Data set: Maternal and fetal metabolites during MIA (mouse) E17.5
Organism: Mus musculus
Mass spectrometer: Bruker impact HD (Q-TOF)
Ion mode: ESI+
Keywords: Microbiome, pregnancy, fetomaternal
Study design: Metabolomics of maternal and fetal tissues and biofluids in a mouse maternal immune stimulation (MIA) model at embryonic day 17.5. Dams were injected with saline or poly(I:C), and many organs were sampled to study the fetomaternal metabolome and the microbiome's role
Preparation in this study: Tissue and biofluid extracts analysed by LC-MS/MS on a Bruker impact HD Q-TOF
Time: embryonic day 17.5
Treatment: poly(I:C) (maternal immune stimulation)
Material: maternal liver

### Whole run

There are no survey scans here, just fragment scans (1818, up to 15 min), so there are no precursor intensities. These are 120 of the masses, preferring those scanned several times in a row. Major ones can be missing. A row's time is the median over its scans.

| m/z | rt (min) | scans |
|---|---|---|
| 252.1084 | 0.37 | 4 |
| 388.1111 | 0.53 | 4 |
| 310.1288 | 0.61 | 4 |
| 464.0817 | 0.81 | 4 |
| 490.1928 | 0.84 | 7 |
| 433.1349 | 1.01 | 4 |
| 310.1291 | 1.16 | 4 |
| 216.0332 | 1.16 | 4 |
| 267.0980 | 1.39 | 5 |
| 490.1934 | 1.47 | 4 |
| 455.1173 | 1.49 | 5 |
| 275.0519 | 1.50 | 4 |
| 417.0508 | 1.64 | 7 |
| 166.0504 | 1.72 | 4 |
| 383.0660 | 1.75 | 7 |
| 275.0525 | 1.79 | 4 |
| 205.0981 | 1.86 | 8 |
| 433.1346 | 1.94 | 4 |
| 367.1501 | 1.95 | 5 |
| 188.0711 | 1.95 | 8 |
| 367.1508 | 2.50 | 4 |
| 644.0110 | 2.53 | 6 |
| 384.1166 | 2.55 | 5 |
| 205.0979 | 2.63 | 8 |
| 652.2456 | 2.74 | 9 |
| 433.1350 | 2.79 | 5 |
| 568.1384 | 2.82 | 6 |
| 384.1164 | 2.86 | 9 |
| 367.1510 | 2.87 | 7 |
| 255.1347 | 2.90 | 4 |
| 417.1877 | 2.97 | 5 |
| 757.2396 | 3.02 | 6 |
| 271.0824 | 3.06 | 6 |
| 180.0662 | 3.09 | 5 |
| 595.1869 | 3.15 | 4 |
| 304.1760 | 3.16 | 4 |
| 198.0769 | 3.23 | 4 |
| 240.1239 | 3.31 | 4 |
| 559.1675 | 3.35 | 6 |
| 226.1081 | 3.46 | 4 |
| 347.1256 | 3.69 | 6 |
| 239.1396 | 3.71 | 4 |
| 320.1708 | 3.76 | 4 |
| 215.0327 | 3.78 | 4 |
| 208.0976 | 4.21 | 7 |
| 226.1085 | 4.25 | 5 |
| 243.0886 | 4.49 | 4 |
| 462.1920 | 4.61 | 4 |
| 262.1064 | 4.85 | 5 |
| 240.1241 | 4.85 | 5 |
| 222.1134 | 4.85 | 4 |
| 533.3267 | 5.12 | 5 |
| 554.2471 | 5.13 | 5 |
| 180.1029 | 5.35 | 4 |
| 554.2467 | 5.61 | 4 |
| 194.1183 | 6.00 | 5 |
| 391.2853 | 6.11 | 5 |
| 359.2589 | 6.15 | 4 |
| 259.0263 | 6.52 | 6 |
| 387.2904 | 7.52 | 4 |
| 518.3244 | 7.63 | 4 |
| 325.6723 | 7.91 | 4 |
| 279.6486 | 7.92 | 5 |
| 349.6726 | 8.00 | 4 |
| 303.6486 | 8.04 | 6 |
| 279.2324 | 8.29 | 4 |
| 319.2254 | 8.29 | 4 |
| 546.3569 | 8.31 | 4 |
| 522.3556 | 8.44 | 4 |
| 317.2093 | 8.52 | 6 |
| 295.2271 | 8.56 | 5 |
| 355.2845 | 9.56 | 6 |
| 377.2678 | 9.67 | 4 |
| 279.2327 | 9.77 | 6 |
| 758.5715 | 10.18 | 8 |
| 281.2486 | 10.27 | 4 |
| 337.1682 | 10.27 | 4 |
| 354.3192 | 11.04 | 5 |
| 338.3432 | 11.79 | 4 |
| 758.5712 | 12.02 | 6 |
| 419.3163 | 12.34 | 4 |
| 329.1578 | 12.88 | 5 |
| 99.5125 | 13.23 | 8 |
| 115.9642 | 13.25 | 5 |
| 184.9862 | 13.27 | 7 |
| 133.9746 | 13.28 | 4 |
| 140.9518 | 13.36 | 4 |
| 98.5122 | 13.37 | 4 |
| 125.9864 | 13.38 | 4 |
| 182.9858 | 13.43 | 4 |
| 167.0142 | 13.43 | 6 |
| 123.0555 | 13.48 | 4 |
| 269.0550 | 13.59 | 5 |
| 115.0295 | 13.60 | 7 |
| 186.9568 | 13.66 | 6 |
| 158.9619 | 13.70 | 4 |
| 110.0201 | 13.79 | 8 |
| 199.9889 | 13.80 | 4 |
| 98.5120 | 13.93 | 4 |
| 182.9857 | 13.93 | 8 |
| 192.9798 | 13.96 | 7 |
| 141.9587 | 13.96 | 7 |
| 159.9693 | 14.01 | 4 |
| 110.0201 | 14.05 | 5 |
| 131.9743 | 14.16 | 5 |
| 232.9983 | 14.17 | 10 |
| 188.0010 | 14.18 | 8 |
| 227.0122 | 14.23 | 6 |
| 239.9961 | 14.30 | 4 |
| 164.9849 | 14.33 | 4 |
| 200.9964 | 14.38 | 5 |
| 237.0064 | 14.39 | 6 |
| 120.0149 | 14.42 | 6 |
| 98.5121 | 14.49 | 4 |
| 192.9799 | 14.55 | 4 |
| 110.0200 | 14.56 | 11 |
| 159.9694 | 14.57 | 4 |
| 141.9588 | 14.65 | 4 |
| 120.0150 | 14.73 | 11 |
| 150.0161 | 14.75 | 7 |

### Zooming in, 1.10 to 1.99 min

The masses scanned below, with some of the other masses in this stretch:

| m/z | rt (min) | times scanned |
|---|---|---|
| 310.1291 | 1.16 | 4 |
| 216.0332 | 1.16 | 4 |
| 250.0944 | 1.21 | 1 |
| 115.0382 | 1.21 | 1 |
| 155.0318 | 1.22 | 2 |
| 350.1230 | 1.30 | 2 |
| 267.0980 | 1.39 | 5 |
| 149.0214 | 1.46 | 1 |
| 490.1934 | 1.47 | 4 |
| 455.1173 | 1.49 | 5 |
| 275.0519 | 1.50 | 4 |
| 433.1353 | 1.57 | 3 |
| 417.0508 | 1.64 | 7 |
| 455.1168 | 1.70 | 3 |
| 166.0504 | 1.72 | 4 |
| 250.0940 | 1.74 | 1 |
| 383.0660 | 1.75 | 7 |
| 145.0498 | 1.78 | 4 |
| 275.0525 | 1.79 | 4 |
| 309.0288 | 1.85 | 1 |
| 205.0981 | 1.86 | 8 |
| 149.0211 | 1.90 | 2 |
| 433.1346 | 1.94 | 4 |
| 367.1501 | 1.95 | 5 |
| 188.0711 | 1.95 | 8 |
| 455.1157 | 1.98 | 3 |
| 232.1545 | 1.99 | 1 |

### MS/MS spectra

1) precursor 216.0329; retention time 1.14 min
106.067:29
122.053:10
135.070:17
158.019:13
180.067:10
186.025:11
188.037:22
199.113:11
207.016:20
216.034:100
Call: Tentative composition C8H10NO4S+.

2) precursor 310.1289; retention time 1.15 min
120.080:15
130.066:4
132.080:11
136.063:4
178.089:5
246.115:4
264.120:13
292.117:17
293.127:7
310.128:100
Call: Tentative composition C15H20NO6+.

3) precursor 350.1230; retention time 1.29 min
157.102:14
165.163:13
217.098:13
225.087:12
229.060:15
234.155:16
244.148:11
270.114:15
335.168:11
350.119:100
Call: Tentative composition C15H21NNaO7+. This ion alone may not settle the call.

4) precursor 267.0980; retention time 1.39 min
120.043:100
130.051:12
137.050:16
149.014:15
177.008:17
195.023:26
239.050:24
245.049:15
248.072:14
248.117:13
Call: Tentative composition C12H15N2O5+. Some main peaks are unassigned, so the spectrum may be mixed.

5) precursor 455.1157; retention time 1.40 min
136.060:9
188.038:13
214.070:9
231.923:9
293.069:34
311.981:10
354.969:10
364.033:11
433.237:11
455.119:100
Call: Tentative composition C18H24NaO12+. This ion alone may not settle the call.

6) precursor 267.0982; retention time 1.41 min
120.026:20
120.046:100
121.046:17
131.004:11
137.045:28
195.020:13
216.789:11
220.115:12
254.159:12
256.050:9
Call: Tentatively Aminobenzoyl-glutamate, Nc1ccc(C(=O)NC(CCC(=O)O)C(=O)O)cc1 (C12H14N2O5, [M+H]+). A better scan would help confirm this.
Possible structures for C12H14N2O5 [M+H]+ (probability): Aminobenzoyl-glutamate, Nc1ccc(C(=O)NC(CCC(=O)O)C(=O)O)cc1: 0.54; other: 0.46
Assigned peaks: 120.046 = C7H6NO+; 137.045 = C4H9O5+

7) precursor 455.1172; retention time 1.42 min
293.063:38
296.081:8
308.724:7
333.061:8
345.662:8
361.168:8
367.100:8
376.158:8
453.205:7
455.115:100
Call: Tentative composition C18H24NaO12+. A better scan would help confirm this.

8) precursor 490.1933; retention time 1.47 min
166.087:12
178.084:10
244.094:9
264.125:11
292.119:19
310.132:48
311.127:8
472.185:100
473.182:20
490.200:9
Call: C21H32NO12+; most likely C21H31NO12 as [M+H]+. No structure assigned.
Assigned peaks: 166.087 = C9H12NO2+; 264.125 = C14H18NO4+; 292.119 = C15H18NO5+; 311.127 = C19H19O4+; 472.185 = C21H30NO11+ (H2O lost)

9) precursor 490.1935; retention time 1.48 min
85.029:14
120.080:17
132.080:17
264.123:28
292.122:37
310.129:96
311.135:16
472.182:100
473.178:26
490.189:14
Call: C21H32NO12+; most likely C21H31NO12 as [M+H]+. No structure assigned.
Assigned peaks: 85.029 = C4H5O2+; 120.080 = C8H10N+; 132.080 = C9H10N+; 264.123 = C14H18NO4+; 310.129 = C15H20NO6+; 311.135 = C12H23O9+; 472.182 = C21H30NO11+ (H2O lost); 490.189 = precursor

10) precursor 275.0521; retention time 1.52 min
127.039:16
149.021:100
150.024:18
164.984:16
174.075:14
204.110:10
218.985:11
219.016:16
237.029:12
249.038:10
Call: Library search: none. Candidate ion formulas, none certain: C10H15N2O3S2+ 0.13.

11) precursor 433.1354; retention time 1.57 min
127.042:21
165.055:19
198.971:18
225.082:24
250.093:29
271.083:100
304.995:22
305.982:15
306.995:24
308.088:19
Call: Tentative composition C18H25O12+. A better scan would help confirm this.

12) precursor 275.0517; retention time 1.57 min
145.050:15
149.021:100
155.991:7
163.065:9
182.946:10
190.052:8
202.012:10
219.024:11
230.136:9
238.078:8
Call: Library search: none. Candidate ion formulas, none certain: C9H11N2O8+ 0.18.

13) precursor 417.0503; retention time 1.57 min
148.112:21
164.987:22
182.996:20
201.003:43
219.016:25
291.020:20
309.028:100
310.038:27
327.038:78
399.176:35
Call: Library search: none. No formula scored well. Fragments with one fitting formula: 148.112 C10H14N+.

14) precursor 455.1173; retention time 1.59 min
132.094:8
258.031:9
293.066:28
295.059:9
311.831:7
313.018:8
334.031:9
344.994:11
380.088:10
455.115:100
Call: Tentative composition C18H24NaO12+. This ion alone may not settle the call.

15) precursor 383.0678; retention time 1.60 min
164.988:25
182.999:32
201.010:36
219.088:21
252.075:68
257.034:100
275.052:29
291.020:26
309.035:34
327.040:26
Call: Tentatively O=C1CC(Sc2nc(-c3ccccc3)cc(C(F)(F)F)n2)C2COC1O2 (C17H13F3N2O3S, [M+H]+). A better scan would help confirm this.
Possible structures for C17H13F3N2O3S [M+H]+ (probability): O=C1CC(Sc2nc(-c3ccccc3)cc(C(F)(F)F)n2)C2COC1O2: 0.65; other: 0.35
Assigned peaks: 275.052 = C15H9F2O3+; 291.020 = C14H6F3N2S+ (C3H8O3 lost)

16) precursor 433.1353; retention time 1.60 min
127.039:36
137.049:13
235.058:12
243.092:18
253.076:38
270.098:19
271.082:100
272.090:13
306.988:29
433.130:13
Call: Tentative composition C18H25O12+. A better scan would help confirm this.

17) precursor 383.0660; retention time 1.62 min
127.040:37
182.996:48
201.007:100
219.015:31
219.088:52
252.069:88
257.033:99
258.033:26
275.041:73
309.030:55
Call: [M+H]+ of C17H13F3N2O3S, probably O=C1CC(Sc2nc(-c3ccccc3)cc(C(F)(F)F)n2)C2COC1O2.
Possible structures for C17H13F3N2O3S [M+H]+ (probability): O=C1CC(Sc2nc(-c3ccccc3)cc(C(F)(F)F)n2)C2COC1O2: 0.71; other: 0.29
Assigned peaks: 252.069 = C12H14NO3S+

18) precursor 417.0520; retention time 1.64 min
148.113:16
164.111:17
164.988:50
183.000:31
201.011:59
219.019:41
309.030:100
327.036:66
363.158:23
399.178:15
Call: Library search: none. No formula scored well. Fragments with one fitting formula: 148.113 C10H14N+.

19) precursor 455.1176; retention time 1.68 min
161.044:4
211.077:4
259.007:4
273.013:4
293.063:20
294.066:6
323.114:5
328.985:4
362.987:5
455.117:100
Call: Tentative composition C18H24NaO12+. This ion alone may not settle the call.

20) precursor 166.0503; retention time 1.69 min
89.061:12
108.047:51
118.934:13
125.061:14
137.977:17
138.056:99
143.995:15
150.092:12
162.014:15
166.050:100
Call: Tentative composition C8H8NO3+. This spectrum alone may not be enough to confirm it.

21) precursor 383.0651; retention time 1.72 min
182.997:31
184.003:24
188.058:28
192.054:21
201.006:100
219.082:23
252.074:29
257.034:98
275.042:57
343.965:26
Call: Tentatively O=C1CC(Sc2nc(-c3ccccc3)cc(C(F)(F)F)n2)C2COC1O2 (C17H13F3N2O3S, [M+H]+). A better scan would help confirm this.
Possible structures for C17H13F3N2O3S [M+H]+ (probability): O=C1CC(Sc2nc(-c3ccccc3)cc(C(F)(F)F)n2)C2COC1O2: 0.55; other: 0.45

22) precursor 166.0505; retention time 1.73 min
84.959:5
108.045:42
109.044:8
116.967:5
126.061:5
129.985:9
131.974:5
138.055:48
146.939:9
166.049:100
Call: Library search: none. Candidate ion formulas, none certain: C8H8NO3+ 0.29. Losses from the precursor: CO to 138.055.

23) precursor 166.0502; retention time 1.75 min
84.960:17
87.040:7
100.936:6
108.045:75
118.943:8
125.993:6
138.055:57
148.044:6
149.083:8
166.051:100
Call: Tentative composition C8H8NO3+. This spectrum alone may not be enough to confirm it.
Possible structures for C8H7NO3 [M+H]+ (probability): N-(1,3-benzodioxol-5-yl)formamide, O=CNc1ccc2c(c1)OCO2: 0.06; 3-oxo-1,4-dihydropyrrolo[2,1-c][1,4]oxazine-6-carbaldehyde, O=Cc1ccc2n1CC(=O)OC2: 0.03; 6-amino-1,3-benzodioxole-5-carbaldehyde, Nc1cc2c(cc1C=O)OCO2: 0.03; other: 0.88
Assigned peaks: 108.045 = C6H6NO+ (C2H2O2 lost); 138.055 = C7H8NO2+ (CO lost); 166.051 = precursor

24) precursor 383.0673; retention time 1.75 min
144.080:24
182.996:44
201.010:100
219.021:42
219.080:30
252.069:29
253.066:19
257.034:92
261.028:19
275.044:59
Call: Tentatively O=C1CC(Sc2nc(-c3ccccc3)cc(C(F)(F)F)n2)C2COC1O2 (C17H13F3N2O3S, [M+H]+). A better scan would help confirm this.
Possible structures for C17H13F3N2O3S [M+H]+ (probability): O=C1CC(Sc2nc(-c3ccccc3)cc(C(F)(F)F)n2)C2COC1O2: 0.64; other: 0.36
Assigned peaks: 144.080 = C10H10N+; 252.069 = C12H14NO3S+

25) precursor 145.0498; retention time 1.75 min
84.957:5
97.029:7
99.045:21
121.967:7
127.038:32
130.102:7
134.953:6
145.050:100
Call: The ion is C6H9O4+. A better scan would help confirm this.

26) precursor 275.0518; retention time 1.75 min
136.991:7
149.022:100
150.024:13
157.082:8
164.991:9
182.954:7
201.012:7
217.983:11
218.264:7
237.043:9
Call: Tentative composition C12H12NaO6+. A better scan would help confirm this.
Assigned peaks: 149.022 = C6H6NaO3+

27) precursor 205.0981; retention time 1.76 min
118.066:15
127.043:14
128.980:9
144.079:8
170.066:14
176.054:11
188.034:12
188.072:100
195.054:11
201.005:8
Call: C11H13N2O2+; most likely C11H12N2O2 as [M+H]+. No structure assigned.
Assigned peaks: 118.066 = C8H8N+ (C3H5NO2 lost); 188.072 = C11H10NO2+ (NH3 lost)

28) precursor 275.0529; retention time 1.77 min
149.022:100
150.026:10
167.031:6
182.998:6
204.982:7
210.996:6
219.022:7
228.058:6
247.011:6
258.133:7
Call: Tentative composition C12H12NaO6+.
Assigned peaks: 149.022 = C6H6NaO3+; 167.031 = C6H8NaO4+

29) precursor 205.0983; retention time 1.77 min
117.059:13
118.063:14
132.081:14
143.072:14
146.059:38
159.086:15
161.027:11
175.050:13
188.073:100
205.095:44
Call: The ion is C11H13N2O2+. A better scan would help confirm this.

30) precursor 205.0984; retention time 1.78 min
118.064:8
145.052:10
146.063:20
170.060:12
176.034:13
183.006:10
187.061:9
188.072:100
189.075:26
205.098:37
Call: C11H13N2O2+; most likely C11H12N2O2 as [M+H]+. No structure assigned.
Possible structures for C11H12N2O2 [M+H]+ (probability): Tryptophan, NC(Cc1c[nH]c2ccccc12)C(=O)O: 0.26; 2-(1H-indol-3-ylmethylamino)acetic acid, O=C(O)CNCc1c[nH]c2ccccc12: 0.07; other: 0.67
Assigned peaks: 170.060 = C11H8NO+ (H2O + NH3 lost); 188.072 = C11H10NO2+ (NH3 lost); 205.098 = precursor

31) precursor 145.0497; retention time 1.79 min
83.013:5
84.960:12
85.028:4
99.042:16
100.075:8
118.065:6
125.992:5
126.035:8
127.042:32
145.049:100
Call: The ion is C6H9O4+. A better scan would help confirm this.

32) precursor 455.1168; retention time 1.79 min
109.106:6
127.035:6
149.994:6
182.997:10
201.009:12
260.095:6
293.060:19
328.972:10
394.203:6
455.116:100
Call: Tentative composition C18H24NaO12+. This ion alone may not settle the call.

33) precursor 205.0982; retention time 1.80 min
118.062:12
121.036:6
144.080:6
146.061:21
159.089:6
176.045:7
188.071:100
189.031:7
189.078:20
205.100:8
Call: [M+H]+ of C11H12N2O2, probably Tryptophan, NC(Cc1c[nH]c2ccccc12)C(=O)O. A better scan would help confirm this.
Possible structures for C11H12N2O2 [M+H]+ (probability): Tryptophan, NC(Cc1c[nH]c2ccccc12)C(=O)O: 0.71; other: 0.29
Assigned peaks: 144.080 = C10H10N+ (CH3NO2 lost); 146.061 = C9H8NO+ (C2H5NO lost); 188.071 = C11H10NO2+ (NH3 lost); 205.100 = precursor

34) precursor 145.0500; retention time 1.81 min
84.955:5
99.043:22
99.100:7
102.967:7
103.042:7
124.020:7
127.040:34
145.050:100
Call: The ion is C6H9O4+.
Assigned peaks: 99.043 = C5H7O2+ (CH2O2 lost); 127.040 = C6H7O3+ (H2O lost); 145.050 = precursor

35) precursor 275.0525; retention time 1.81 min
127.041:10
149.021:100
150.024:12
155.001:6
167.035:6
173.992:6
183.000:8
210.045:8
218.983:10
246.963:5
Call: Tentative composition C12H12NaO6+. A better scan would help confirm this.
Assigned peaks: 149.021 = C6H6NaO3+; 167.035 = C8H7O4+

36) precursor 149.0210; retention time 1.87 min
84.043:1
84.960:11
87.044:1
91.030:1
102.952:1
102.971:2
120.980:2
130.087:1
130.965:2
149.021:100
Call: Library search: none. No formula scored well.

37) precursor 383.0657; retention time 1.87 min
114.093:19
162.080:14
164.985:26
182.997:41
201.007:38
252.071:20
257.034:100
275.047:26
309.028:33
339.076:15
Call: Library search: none. Candidate ion formulas, none certain: C15H16N2O8P+ 0.16. Losses from the precursor: CO2 to 339.076.

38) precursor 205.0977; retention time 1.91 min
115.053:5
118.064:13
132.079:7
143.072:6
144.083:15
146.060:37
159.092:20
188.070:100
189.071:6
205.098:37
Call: [M+H]+ of C11H12N2O2. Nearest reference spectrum Tryptophan, NC(Cc1c[nH]c2ccccc12)C(=O)O; the fit is partial, so an isomer is as likely. Alternative with the same formula: O=C(O)CNCc1c[nH]c2ccccc12. Belongs to Indoles and derivatives.
Assigned peaks: 118.064 = C8H8N+ (C3H5NO2 lost); 146.060 = C9H8NO+ (C2H5NO lost); 159.092 = C10H11N2+ (CH2O2 lost); 188.070 = C11H10NO2+ (NH3 lost); 205.098 = precursor

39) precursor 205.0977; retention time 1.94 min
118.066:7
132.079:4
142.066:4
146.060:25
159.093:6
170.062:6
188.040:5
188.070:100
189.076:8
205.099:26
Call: Level 2: Tryptophan | C11H12N2O2 | [M+H]+ | NC(Cc1c[nH]c2ccccc12)C(=O)O Could also be O=C(O)CNCc1c[nH]c2ccccc12. Belongs to Organoheterocyclic compounds > Indoles and derivatives.
Assigned peaks: 118.066 = C8H8N+ (C3H5NO2 lost); 146.060 = C9H8NO+ (C2H5NO lost); 159.093 = C10H11N2+ (CH2O2 lost); 188.070 = C11H10NO2+ (NH3 lost); 205.099 = precursor

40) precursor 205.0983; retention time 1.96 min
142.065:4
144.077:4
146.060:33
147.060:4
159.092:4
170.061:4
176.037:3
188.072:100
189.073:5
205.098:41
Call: [M+H]+ of Tryptophan (C11H12N2O2); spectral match. NC(Cc1c[nH]c2ccccc12)C(=O)O The isomer O=C(O)CNCc1c[nH]c2ccccc12 fits about as well. Belongs to Organoheterocyclic compounds > Indoles and derivatives.
Assigned peaks: 146.060 = C9H8NO+ (C2H5NO lost); 159.092 = C10H11N2+ (CH2O2 lost); 170.061 = C11H8NO+ (H2O + NH3 lost); 188.072 = C11H10NO2+ (NH3 lost); 205.098 = precursor

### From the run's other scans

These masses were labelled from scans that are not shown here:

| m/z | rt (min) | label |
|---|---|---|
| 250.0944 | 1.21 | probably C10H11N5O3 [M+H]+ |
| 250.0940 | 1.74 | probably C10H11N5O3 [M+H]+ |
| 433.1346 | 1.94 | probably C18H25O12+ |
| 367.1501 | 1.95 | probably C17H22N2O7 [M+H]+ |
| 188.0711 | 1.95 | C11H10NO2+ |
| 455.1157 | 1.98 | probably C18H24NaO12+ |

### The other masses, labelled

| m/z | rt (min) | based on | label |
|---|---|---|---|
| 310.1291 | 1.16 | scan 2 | tentatively C15H20NO6+ |
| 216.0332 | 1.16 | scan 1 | tentatively C8H10NO4S+ |
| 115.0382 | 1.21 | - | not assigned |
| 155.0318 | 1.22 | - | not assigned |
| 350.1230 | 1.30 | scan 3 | tentatively C15H21NNaO7+ |
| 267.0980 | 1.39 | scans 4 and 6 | tentatively Aminobenzoyl-glutamate, C12H14N2O5 [M+H]+ |
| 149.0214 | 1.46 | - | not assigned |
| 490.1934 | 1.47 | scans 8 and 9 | probably C21H31NO12 [M+H]+ |
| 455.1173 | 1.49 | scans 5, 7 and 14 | tentatively C18H24NaO12+ |
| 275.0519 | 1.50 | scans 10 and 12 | not assigned |
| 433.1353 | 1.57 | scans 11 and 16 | tentatively C18H25O12+ |
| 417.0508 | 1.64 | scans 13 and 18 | not assigned |
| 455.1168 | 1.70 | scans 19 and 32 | tentatively C18H24NaO12+ |
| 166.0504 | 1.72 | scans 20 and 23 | tentatively C8H8NO3+ |
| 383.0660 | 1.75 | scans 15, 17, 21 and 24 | likely O=C1CC(Sc2nc(-c3ccccc3)cc(C(F)(F)F)n2)C2COC1O2, C17H13F3N2O3S [M+H]+ |
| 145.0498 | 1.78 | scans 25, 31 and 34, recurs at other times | probably C6H9O4+ (perhaps background, or a peak's tail) |
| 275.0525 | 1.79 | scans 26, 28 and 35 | tentatively C12H12NaO6+ |
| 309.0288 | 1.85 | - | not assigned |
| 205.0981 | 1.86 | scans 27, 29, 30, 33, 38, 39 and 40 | likely Tryptophan, C11H12N2O2 [M+H]+ |
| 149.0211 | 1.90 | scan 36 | not assigned |
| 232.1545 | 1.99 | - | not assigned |